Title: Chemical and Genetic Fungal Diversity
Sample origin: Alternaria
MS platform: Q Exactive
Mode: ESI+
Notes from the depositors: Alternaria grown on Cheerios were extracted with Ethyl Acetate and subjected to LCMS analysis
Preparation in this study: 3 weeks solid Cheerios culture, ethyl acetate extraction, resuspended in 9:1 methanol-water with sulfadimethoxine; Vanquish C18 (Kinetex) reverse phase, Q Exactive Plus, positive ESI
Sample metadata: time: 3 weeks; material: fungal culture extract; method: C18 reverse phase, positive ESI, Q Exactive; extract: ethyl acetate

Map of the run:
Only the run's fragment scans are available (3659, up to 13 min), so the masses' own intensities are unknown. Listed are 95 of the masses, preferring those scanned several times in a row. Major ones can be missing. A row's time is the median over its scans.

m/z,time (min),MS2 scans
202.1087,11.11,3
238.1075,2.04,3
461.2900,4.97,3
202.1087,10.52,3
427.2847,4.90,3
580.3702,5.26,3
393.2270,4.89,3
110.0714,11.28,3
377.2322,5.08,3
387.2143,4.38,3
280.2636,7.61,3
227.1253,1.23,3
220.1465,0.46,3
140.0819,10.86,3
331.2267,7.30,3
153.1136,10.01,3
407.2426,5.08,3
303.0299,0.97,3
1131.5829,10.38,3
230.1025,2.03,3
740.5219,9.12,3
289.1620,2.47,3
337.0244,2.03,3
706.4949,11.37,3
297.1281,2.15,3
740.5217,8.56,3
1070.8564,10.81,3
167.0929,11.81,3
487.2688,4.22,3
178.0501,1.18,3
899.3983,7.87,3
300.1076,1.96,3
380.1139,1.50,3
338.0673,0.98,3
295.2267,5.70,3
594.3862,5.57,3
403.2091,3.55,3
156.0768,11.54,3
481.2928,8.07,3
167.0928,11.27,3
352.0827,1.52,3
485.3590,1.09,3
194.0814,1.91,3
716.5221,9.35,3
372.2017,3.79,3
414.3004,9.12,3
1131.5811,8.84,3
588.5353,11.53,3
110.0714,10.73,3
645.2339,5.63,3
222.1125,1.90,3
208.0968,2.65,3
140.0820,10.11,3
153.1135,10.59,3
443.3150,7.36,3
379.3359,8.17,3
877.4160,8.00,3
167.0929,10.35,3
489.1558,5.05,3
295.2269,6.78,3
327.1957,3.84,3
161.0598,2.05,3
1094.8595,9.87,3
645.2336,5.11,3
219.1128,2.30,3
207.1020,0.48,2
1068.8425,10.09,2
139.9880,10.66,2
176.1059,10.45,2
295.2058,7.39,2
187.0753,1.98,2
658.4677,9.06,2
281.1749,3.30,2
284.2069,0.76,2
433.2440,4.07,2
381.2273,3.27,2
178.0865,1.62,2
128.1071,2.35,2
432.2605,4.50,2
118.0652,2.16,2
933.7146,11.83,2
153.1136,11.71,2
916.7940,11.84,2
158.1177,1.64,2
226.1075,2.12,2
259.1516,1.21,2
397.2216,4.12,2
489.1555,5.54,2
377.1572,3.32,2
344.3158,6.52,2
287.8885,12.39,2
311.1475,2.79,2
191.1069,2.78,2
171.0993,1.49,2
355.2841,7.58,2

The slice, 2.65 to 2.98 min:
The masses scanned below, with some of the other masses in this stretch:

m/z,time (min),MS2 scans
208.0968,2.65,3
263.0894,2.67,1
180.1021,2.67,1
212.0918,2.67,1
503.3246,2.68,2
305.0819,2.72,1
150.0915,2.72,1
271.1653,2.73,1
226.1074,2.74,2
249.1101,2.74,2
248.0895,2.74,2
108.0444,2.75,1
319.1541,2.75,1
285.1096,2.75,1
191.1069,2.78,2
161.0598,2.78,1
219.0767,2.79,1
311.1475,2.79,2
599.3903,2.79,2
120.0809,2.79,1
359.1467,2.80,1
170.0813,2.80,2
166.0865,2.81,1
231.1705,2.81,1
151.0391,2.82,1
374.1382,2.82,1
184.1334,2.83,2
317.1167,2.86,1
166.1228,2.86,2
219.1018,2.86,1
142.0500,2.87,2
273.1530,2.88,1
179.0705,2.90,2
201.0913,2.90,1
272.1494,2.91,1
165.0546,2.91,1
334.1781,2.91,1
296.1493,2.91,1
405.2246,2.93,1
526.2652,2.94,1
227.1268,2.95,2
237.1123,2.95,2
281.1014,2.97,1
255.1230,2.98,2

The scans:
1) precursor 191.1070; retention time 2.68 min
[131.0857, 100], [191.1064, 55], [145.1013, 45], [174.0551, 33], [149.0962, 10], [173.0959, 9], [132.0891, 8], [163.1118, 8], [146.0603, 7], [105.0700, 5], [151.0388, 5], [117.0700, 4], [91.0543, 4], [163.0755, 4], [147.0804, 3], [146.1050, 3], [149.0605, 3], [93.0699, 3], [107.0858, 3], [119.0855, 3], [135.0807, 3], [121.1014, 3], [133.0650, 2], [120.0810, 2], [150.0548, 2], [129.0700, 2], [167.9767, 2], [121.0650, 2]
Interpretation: Composition C12H15O2+; not identified further.
Fragment ions: m/z 105.0700 C8H9+ loss of C4H6O2; m/z 117.0700 C9H9+ loss of C3H6O2; m/z 131.0857 C10H11+ loss of C2H4O2; m/z 145.1013 C11H13+ loss of CH2O2; m/z 149.0962 C10H13O+ loss of C2H2O; m/z 163.1118 C11H15O+ loss of CO; m/z 173.0959 C12H13O+ loss of H2O; m/z 191.1064 C12H15O2+ (precursor)

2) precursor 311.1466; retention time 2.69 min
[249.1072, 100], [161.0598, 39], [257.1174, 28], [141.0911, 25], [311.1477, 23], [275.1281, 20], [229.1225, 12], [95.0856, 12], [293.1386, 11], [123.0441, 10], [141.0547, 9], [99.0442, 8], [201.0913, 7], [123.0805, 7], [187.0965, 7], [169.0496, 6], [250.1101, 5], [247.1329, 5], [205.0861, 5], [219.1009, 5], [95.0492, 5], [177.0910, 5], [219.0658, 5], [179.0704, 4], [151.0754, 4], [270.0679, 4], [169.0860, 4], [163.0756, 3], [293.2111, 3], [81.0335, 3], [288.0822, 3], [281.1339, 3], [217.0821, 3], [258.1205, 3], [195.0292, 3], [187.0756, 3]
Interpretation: Tentative composition C14H24NaO6+. This spectrum alone may not be enough to confirm it.

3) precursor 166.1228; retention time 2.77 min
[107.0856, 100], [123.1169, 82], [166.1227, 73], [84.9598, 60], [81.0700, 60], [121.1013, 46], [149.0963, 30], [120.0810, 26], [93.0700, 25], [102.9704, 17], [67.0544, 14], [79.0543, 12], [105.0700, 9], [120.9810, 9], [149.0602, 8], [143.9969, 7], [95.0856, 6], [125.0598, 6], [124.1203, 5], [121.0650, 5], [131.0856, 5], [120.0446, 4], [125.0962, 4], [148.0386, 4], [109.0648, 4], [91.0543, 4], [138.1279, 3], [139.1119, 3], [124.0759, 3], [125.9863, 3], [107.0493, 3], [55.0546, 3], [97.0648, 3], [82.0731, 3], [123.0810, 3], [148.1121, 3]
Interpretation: Composition C10H16NO+; not identified further.
Fragment ions: m/z 67.0544 C5H7+ loss of C5H9NO; m/z 79.0543 C6H7+ loss of C4H9NO; m/z 81.0700 C6H9+ loss of C4H7NO; m/z 93.0700 C7H9+ loss of C3H7NO; m/z 95.0856 C7H11+ loss of C3H5NO; m/z 105.0700 C8H9+ loss of C2H7NO; m/z 107.0856 C8H11+ loss of C2H5NO; m/z 120.0810 C8H10N+ loss of C2H6O; m/z 121.0650 C8H9O+ loss of C2H7N; m/z 121.1013 C9H13+ loss of CH3NO; m/z 123.1169 C9H15+ loss of HNCO; m/z 125.0962 C8H13O+ loss of C2H3N; m/z 131.0856 C10H11+ loss of H2O + NH3; m/z 149.0963 C10H13O+ loss of NH3; m/z 166.1227 C10H16NO+ (precursor)

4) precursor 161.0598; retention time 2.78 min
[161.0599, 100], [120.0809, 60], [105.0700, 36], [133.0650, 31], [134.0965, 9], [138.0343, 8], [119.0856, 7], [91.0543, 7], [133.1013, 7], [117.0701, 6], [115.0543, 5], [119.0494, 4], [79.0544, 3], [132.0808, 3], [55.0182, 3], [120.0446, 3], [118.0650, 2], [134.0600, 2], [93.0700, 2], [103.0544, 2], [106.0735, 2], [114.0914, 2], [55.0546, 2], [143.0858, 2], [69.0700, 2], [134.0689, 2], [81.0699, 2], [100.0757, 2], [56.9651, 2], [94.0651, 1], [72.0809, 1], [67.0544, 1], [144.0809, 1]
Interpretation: Losses from the precursor: CO to 133.0650, CO2 to 117.0701. By mass alone: 117.0701 C9H9+, 115.0543 C9H7+, 105.0700 C8H9+, 91.0543 C7H7+, 79.0544 C6H7+. No formula scored well. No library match.

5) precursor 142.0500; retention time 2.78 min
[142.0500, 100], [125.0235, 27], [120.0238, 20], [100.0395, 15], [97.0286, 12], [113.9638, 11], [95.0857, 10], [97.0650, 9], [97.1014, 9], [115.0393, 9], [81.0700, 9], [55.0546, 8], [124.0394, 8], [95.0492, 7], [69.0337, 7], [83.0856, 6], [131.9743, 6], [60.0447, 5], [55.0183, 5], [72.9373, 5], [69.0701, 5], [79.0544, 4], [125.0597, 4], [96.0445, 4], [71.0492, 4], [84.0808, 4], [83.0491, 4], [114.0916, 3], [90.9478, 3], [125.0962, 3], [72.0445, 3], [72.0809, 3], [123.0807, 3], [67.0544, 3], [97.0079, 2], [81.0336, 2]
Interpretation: Composition C6H8NO3+; not identified further. A better scan would help confirm this.

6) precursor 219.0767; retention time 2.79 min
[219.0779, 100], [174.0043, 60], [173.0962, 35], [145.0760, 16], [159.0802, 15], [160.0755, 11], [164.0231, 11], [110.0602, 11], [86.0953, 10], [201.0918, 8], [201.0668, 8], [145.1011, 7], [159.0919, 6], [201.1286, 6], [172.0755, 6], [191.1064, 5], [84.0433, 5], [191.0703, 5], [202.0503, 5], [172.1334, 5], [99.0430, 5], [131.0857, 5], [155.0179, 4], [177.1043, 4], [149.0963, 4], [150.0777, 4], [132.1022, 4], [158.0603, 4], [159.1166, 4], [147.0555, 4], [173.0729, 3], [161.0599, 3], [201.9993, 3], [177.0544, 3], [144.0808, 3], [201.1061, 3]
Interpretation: Composition C11H11N2O3+; not identified further. A better scan would help confirm this.

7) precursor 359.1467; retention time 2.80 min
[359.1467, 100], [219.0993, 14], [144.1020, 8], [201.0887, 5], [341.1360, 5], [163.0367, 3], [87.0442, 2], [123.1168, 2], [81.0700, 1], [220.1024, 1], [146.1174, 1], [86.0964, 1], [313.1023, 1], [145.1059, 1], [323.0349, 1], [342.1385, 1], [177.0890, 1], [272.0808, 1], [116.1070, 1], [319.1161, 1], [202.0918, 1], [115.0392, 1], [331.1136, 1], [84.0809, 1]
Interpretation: Ion C18H24NaO6+, likely [M+Na]+ of C18H24O6; structure open.
Fragment ions: m/z 81.0700 C6H9+; m/z 87.0442 C4H7O2+; m/z 123.1168 C9H15+; m/z 163.0367 C7H8NaO3+; m/z 177.0890 C9H14NaO2+; m/z 201.0887 C11H14NaO2+; m/z 219.0993 C11H16NaO3+; m/z 341.1360 C18H22NaO5+ loss of H2O; m/z 359.1467 C18H24NaO6+ (precursor)

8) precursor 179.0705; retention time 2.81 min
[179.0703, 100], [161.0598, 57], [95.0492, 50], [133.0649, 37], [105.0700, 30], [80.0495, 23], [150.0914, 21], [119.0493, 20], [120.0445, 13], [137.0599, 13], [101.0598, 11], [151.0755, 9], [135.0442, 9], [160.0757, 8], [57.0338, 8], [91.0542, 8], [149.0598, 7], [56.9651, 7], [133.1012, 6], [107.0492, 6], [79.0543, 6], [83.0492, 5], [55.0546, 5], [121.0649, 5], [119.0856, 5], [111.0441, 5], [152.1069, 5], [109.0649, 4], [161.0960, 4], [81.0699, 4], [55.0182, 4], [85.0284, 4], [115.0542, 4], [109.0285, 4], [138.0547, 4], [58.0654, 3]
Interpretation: Ion C10H11O3+, likely [M+H]+ of C10H10O3; structure open.
Fragment ions: m/z 55.0182 C3H3O+; m/z 55.0546 C4H7+; m/z 57.0338 C3H5O+; m/z 79.0543 C6H7+; m/z 81.0699 C6H9+ loss of C4H2O3; m/z 83.0492 C5H7O+ loss of C5H4O2; m/z 85.0284 C4H5O2+ loss of C6H6O; m/z 91.0542 C7H7+ loss of C3H4O3; m/z 95.0492 C6H7O+ loss of C4H4O2; m/z 105.0700 C8H9+ loss of C2H2O3; m/z 107.0492 C7H7O+ loss of C3H4O2; m/z 109.0285 C6H5O2+ loss of C4H6O; m/z 109.0649 C7H9O+ loss of C3H2O2; m/z 111.0441 C6H7O2+ loss of C4H4O; m/z 115.0542 C9H7+ loss of CH2O2 + H2O; m/z 119.0493 C8H7O+ loss of C2H4O2; m/z 121.0649 C8H9O+ loss of C2H2O2; m/z 133.0649 C9H9O+ loss of CH2O2; m/z 135.0442 C8H7O2+ loss of C2H4O; m/z 137.0599 C8H9O2+ loss of C2H2O; m/z 149.0598 C9H9O2+ loss of CH2O; m/z 151.0755 C9H11O2+ loss of CO; m/z 161.0598 C10H9O2+ loss of H2O; m/z 179.0703 C10H11O3+ (precursor)

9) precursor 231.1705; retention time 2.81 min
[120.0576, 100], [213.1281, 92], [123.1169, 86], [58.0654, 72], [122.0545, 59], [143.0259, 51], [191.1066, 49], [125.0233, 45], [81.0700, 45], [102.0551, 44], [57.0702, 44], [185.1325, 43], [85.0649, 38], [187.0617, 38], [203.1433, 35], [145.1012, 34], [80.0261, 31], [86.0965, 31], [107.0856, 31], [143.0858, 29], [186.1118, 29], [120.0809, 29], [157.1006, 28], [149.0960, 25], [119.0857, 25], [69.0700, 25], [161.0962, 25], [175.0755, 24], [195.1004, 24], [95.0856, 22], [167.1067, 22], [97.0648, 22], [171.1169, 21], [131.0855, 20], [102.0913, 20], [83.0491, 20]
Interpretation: Tentative composition C11H23N2O3+.
Fragment ions: m/z 57.0702 C4H9+; m/z 58.0654 C3H8N+; m/z 69.0700 C5H9+; m/z 80.0261 C5H4O+•; m/z 81.0700 C6H9+; m/z 83.0491 C5H7O+; m/z 85.0649 C5H9O+; m/z 86.0965 C5H12N+; m/z 95.0856 C7H11+; m/z 97.0648 C6H9O+; m/z 102.0551 C4H8NO2+; m/z 102.0913 C5H12NO+; m/z 107.0856 C8H11+; m/z 119.0857 C9H11+; m/z 120.0576 C8H8O+•; m/z 120.0809 C8H10N+; m/z 123.1169 C9H15+; m/z 125.0233 C6H5O3+; m/z 131.0855 C10H11+; m/z 149.0960 C10H13O+; m/z 167.1067 C10H15O2+; m/z 186.1118 C9H16NO3+ loss of C2H7N

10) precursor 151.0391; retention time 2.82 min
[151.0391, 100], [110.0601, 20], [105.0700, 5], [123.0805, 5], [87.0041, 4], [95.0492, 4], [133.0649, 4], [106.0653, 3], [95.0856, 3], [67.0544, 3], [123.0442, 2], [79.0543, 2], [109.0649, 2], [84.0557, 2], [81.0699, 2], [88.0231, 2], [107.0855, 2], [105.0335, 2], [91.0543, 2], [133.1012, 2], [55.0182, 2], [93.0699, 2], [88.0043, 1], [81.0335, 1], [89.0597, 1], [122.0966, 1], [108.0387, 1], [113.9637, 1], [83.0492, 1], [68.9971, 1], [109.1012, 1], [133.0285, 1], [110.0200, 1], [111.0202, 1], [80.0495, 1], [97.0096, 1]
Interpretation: Composition C8H7O3+; not identified further. This ion alone may not settle the call.

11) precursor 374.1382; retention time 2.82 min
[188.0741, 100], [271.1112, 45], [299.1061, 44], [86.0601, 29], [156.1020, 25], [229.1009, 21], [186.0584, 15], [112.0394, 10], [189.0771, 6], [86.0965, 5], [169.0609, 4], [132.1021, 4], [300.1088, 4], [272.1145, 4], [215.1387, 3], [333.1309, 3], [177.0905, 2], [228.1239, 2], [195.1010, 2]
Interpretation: Ion C15H24N3O6S+, likely [M+H]+ of C15H23N3O6S; structure open.
Fragment ions: m/z 86.0601 C4H8NO+; m/z 86.0965 C5H12N+; m/z 112.0394 C5H6NO2+; m/z 156.1020 C8H14NO2+; m/z 169.0609 C7H9N2O3+; m/z 186.0584 C8H12NO2S+; m/z 188.0741 C8H14NO2S+; m/z 229.1009 C10H17N2O2S+; m/z 271.1112 C12H19N2O3S+; m/z 299.1061 C13H19N2O4S+ loss of C2H5NO2

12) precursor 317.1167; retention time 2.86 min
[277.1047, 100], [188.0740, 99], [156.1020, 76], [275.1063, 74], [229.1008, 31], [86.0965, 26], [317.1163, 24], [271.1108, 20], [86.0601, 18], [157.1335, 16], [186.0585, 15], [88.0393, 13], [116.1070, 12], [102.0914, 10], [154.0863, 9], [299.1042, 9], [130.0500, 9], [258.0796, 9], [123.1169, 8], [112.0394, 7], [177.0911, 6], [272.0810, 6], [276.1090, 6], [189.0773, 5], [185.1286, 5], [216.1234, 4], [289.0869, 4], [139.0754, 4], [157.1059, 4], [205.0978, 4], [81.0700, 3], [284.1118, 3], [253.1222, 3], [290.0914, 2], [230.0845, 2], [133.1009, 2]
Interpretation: Ion C13H21N2O5S+, likely [M+H]+ of C13H20N2O5S; structure open.
Fragment ions: m/z 86.0601 C4H8NO+; m/z 86.0965 C5H12N+; m/z 88.0393 C3H6NO2+; m/z 102.0914 C5H12NO+; m/z 112.0394 C5H6NO2+; m/z 116.1070 C6H14NO+; m/z 123.1169 C9H15+; m/z 130.0500 C5H8NO3+; m/z 154.0863 C8H12NO2+; m/z 156.1020 C8H14NO2+; m/z 157.1335 C8H17N2O+; m/z 177.0911 C11H13O2+; m/z 185.1286 C9H17N2O2+; m/z 186.0585 C8H12NO2S+; m/z 188.0740 C8H14NO2S+; m/z 216.1234 C10H18NO4+; m/z 229.1008 C10H17N2O2S+ loss of C3H4O3; m/z 258.0796 C11H16NO4S+ loss of C2H5NO; m/z 271.1108 C12H19N2O3S+ loss of CH2O2; m/z 275.1063 C11H19N2O4S+ loss of C2H2O; m/z 317.1163 C13H21N2O5S+ (precursor)

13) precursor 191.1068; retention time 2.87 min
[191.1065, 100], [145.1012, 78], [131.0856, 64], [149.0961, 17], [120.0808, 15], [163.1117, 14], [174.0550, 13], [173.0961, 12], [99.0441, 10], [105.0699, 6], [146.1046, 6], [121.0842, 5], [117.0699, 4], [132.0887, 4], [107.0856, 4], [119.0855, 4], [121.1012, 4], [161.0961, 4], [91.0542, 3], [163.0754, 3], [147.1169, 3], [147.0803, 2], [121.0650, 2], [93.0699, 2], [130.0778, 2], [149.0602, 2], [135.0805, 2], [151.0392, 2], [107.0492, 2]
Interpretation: Losses from the precursor: CO to 163.1117, C2H2O to 149.0961, CH2O2 to 145.1012, C2H4O2 to 131.0856. Formula candidates: C12H15O2+ 0.92. Under C12H15O2+: assigned product ions: 173.0961 C12H13O+, 163.1117 C11H15O+, 161.0961 C11H13O+, 149.0961 C10H13O+, 145.1012 C11H13+, 131.0856 C10H11+, 121.1012 C9H13+, 119.0855 C9H11+, 117.0699 C9H9+, 107.0856 C8H11+, 105.0699 C8H9+, 99.0441 C5H7O2+, 91.0542 C7H7+. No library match.

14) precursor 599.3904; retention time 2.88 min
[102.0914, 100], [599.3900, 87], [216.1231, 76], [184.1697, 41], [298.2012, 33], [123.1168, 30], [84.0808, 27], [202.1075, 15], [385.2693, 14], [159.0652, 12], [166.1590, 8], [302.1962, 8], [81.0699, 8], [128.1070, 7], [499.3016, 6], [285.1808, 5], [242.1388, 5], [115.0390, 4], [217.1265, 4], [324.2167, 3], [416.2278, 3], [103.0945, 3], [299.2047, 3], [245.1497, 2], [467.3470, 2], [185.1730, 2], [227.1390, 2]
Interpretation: Formula candidates: C31H55N2O9+ 0.67. Under C31H55N2O9+: assigned product ions: 499.3016 C25H43N2O8+, 385.2693 C20H37N2O5+, 302.1962 C15H28NO5+, 298.2012 C16H28NO4+, 285.1808 C14H25N2O4+, 242.1388 C12H20NO4+, 216.1231 C10H18NO4+, 202.1075 C9H16NO4+, 184.1697 C11H22NO+, 166.1590 C11H20N+, 159.0652 C7H11O4+, 128.1070 C7H14NO+, 123.1168 C9H15+, 102.0914 C5H12NO+, 84.0808 C5H10N+, 81.0699 C6H9+. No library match.

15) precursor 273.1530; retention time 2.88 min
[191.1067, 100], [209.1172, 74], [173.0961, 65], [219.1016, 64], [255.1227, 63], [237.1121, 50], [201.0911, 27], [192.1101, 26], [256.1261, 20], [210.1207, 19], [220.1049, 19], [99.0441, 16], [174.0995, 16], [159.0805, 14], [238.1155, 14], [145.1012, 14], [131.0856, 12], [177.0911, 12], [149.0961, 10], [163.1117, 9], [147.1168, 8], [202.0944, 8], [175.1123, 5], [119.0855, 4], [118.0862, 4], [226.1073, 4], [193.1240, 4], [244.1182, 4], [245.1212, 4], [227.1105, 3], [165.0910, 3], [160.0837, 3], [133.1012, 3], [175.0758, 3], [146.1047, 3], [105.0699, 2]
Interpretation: Ion C13H22NO5+, likely [M+NH4]+ of C13H18O5; structure open. The selected precursor is its M+1 isotope peak.

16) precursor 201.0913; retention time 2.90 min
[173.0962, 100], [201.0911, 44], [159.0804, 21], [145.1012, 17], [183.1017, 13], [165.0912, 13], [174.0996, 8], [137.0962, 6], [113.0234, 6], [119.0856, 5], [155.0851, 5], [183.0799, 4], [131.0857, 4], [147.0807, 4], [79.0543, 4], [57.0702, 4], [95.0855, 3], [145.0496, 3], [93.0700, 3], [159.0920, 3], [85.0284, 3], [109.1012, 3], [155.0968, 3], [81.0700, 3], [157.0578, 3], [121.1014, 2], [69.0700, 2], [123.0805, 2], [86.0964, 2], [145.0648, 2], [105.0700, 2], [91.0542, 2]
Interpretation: Composition C13H13O2+; not identified further. This ion alone may not settle the call.
Fragment ions: m/z 119.0856 C9H11+ loss of C4H2O2; m/z 145.1012 C11H13+ loss of C2O2; m/z 155.0851 C12H11+ loss of CH2O2; m/z 159.0804 C11H11O+ loss of C2H2O; m/z 173.0962 C12H13O+ loss of CO; m/z 183.0799 C13H11O+ loss of H2O; m/z 201.0911 C13H13O2+ (precursor)

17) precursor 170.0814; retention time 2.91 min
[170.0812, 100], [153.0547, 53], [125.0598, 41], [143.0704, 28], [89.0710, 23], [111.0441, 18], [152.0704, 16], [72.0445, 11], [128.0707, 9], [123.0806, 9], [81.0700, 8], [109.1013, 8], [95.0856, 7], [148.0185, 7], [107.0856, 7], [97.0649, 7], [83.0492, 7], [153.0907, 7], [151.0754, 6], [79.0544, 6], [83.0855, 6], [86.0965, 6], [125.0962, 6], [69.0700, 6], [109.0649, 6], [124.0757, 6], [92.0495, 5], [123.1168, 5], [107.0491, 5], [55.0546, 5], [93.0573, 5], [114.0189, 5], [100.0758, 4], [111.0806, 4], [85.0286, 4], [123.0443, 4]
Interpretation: Composition C8H12NO3+; not identified further.
Fragment ions: m/z 55.0546 C4H7+; m/z 69.0700 C5H9+; m/z 72.0445 C3H6NO+ loss of C5H6O2; m/z 79.0544 C6H7+ loss of C2H5NO3; m/z 81.0700 C6H9+ loss of C2H3NO3; m/z 83.0492 C5H7O+ loss of C3H5NO2; m/z 83.0855 C6H11+ loss of C2HNO3; m/z 85.0286 C4H5O2+ loss of C4H7NO; m/z 86.0965 C5H12N+ loss of C3O3; m/z 92.0495 C6H6N+ loss of C2H6O3; m/z 95.0856 C7H11+ loss of CHNO3; m/z 97.0649 C6H9O+ loss of C2H3NO2; m/z 100.0758 C5H10NO+ loss of C3H2O2; m/z 107.0491 C7H7O+ loss of CH5NO2; m/z 109.0649 C7H9O+ loss of CH3NO2; m/z 111.0441 C6H7O2+ loss of C2H5NO; m/z 111.0806 C7H11O+ loss of CHNO2; m/z 114.0189 C4H4NO3+ loss of C4H8; m/z 123.0443 C7H7O2+ loss of CH5NO; m/z 124.0757 C7H10NO+ loss of CH2O2; m/z 125.0598 C7H9O2+ loss of CH3NO; m/z 128.0707 C6H10NO2+ loss of C2H2O; m/z 143.0704 C7H11O3+ loss of HCN; m/z 152.0704 C8H10NO2+ loss of H2O; m/z 153.0547 C8H9O3+ loss of NH3; m/z 170.0812 C8H12NO3+ (precursor)

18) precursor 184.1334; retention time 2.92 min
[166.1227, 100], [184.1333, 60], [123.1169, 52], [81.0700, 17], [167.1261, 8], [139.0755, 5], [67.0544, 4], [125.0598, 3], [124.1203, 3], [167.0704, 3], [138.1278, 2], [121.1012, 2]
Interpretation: Composition C10H18NO2+; not identified further.
Fragment ions: m/z 81.0700 C6H9+; m/z 123.1169 C9H15+ loss of CH3NO2; m/z 139.0755 C8H11O2+ loss of C2H7N; m/z 166.1227 C10H16NO+ loss of H2O; m/z 184.1333 C10H18NO2+ (precursor)

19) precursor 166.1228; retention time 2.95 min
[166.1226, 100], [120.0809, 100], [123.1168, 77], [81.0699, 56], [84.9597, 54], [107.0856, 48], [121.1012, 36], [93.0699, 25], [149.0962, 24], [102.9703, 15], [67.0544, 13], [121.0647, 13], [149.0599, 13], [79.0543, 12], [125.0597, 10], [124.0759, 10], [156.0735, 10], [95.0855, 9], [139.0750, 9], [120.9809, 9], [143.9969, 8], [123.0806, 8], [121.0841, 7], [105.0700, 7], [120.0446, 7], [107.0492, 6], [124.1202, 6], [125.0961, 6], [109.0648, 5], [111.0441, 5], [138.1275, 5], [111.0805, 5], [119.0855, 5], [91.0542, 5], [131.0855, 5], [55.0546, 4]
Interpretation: Composition C10H16NO+; not identified further.
Fragment ions: m/z 55.0546 C4H7+; m/z 67.0544 C5H7+ loss of C5H9NO; m/z 79.0543 C6H7+ loss of C4H9NO; m/z 81.0699 C6H9+ loss of C4H7NO; m/z 91.0542 C7H7+ loss of C3H9NO; m/z 93.0699 C7H9+ loss of C3H7NO; m/z 95.0855 C7H11+ loss of C3H5NO; m/z 105.0700 C8H9+ loss of C2H7NO; m/z 107.0492 C7H7O+ loss of C3H9N; m/z 107.0856 C8H11+ loss of C2H5NO; m/z 109.0648 C7H9O+ loss of C3H7N; m/z 111.0805 C7H11O+ loss of C3H5N; m/z 119.0855 C9H11+ loss of CH5NO; m/z 120.0809 C8H10N+ loss of C2H6O; m/z 121.0647 C8H9O+ loss of C2H7N; m/z 121.1012 C9H13+ loss of CH3NO; m/z 123.0806 C8H11O+ loss of C2H5N; m/z 123.1168 C9H15+ loss of HNCO; m/z 124.0759 C7H10NO+ loss of C3H6; m/z 125.0961 C8H13O+ loss of C2H3N; m/z 131.0855 C10H11+ loss of H2O + NH3; m/z 138.1275 C9H16N+ loss of CO; m/z 149.0962 C10H13O+ loss of NH3; m/z 166.1226 C10H16NO+ (precursor)

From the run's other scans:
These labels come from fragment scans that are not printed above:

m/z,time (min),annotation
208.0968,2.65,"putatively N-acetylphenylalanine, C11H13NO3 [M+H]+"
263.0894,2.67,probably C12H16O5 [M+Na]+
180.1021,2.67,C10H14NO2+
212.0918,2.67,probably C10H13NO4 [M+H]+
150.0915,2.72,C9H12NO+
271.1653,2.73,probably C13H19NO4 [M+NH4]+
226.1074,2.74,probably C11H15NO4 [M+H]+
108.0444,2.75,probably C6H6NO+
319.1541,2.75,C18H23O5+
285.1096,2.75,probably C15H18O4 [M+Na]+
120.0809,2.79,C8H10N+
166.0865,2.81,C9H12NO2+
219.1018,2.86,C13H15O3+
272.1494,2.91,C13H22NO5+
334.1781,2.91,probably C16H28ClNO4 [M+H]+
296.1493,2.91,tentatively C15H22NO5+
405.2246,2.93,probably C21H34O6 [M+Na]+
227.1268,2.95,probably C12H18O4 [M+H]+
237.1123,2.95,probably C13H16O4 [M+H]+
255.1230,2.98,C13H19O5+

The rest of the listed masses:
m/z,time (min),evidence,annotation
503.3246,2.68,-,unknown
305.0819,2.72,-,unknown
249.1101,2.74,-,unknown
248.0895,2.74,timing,probably [M+Na]+ of the molecule that gives 226.1074 (C11H15NO4)
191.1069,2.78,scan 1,C12H15O2+
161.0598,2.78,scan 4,unknown
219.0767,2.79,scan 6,probably C11H11N2O3+
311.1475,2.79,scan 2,tentatively C14H24NaO6+
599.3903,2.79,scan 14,unknown
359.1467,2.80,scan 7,probably C18H24O6 [M+Na]+
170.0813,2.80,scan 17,C8H12NO3+
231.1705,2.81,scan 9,tentatively C11H23N2O3+
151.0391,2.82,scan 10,probably C8H7O3+
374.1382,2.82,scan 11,probably C15H23N3O6S [M+H]+
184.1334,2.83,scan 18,C10H18NO2+
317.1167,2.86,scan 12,probably C13H20N2O5S [M+H]+
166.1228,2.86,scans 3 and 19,C10H16NO+
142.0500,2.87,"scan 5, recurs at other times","probably C6H8NO3+ (perhaps background, or a peak's tail)"
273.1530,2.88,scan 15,perhaps an isotope peak of C13H22NO5+
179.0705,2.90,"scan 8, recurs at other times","probably C10H10O3 [M+H]+ (perhaps background, or a peak's tail)"
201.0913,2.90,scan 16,probably C13H13O2+
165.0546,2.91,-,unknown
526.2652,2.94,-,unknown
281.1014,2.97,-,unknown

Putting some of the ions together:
- At 2.74 min, 2 masses probably come from one molecule, C11H15NO4: 226.1074 [M+H]+ and 248.0895 [M+Na]+.